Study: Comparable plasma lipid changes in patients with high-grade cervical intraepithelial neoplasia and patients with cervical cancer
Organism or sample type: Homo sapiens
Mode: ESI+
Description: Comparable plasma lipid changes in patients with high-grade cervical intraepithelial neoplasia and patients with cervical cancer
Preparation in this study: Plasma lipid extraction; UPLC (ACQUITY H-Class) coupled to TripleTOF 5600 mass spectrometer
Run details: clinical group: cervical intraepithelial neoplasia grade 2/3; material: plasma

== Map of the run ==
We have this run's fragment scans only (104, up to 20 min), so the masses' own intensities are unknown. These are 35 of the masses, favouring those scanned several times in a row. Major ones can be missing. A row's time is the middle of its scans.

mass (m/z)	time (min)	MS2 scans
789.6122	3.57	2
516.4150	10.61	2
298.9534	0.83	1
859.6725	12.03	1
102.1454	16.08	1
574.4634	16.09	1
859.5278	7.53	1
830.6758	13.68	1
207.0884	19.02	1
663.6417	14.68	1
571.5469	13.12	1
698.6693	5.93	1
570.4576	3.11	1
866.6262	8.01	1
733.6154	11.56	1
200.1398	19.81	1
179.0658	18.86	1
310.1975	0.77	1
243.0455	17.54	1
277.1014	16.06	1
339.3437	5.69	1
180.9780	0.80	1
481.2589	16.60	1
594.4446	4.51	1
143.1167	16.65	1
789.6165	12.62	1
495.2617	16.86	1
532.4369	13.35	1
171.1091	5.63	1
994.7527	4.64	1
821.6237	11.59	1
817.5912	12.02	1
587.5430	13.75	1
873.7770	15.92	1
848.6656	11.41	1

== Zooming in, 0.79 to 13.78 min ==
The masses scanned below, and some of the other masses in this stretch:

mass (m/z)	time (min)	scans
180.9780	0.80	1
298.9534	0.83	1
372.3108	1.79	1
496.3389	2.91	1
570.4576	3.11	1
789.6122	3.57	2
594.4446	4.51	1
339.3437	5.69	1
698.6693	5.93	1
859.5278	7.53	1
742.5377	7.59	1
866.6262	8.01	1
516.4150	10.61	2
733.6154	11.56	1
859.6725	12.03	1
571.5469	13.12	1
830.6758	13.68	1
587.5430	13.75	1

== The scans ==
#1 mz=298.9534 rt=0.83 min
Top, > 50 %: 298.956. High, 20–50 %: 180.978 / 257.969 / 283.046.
Likely inorganic or metal-containing ion. (p = 0.65)

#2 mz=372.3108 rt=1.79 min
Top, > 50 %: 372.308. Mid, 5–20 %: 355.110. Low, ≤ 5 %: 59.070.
Best ion formula, uncertain: C21H42NO4+.

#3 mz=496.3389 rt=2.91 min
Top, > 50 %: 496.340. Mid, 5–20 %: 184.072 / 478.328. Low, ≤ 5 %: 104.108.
Best ion formula, uncertain: C24H51NO7P+. (p = 0.89). Class: Glycerophospholipids.
Annotated peaks: 104.108 C5H14NO+ | 184.072 C5H15NO4P+ | 478.328 C24H49NO6P+ | 496.340 precursor

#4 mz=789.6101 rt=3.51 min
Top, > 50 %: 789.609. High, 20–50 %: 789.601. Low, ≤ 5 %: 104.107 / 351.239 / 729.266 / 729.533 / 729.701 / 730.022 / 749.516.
Best ion formula, uncertain: C43H86N2O8P+.

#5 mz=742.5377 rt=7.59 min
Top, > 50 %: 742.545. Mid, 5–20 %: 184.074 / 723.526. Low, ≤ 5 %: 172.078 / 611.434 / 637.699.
C41H77NO8P+; most likely C41H76NO8P as [M+H]+. No structure assigned. (p = 0.80).
Annotated peaks: 184.074 C5H15NO4P+ | 742.545 precursor

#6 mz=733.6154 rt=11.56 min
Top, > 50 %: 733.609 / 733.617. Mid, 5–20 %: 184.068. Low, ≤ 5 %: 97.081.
Best ion formula, uncertain: C41H86N2O6P+.

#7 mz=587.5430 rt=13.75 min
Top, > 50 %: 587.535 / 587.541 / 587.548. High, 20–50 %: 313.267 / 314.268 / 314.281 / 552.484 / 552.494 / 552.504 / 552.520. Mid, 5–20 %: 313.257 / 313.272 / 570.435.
Best ion formula, uncertain: C35H72NO5+. The selected precursor is its M+1 isotope peak. (p = 0.56)

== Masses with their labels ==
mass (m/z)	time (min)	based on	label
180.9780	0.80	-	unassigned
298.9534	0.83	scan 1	probably an inorganic or metal-containing ion
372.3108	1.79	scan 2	tentatively C21H42NO4+
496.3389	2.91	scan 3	tentatively C24H51NO7P+
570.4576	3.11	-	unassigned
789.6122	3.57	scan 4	tentatively C43H86N2O8P+
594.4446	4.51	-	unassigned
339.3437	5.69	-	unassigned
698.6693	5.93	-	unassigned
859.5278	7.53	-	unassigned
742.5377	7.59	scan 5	probably C41H76NO8P [M+H]+
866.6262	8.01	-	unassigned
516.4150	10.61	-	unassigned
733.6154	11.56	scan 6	tentatively C41H86N2O6P+
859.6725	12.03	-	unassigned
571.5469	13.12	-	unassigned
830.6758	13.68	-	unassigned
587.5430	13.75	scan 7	perhaps an isotope peak of C35H72NO5+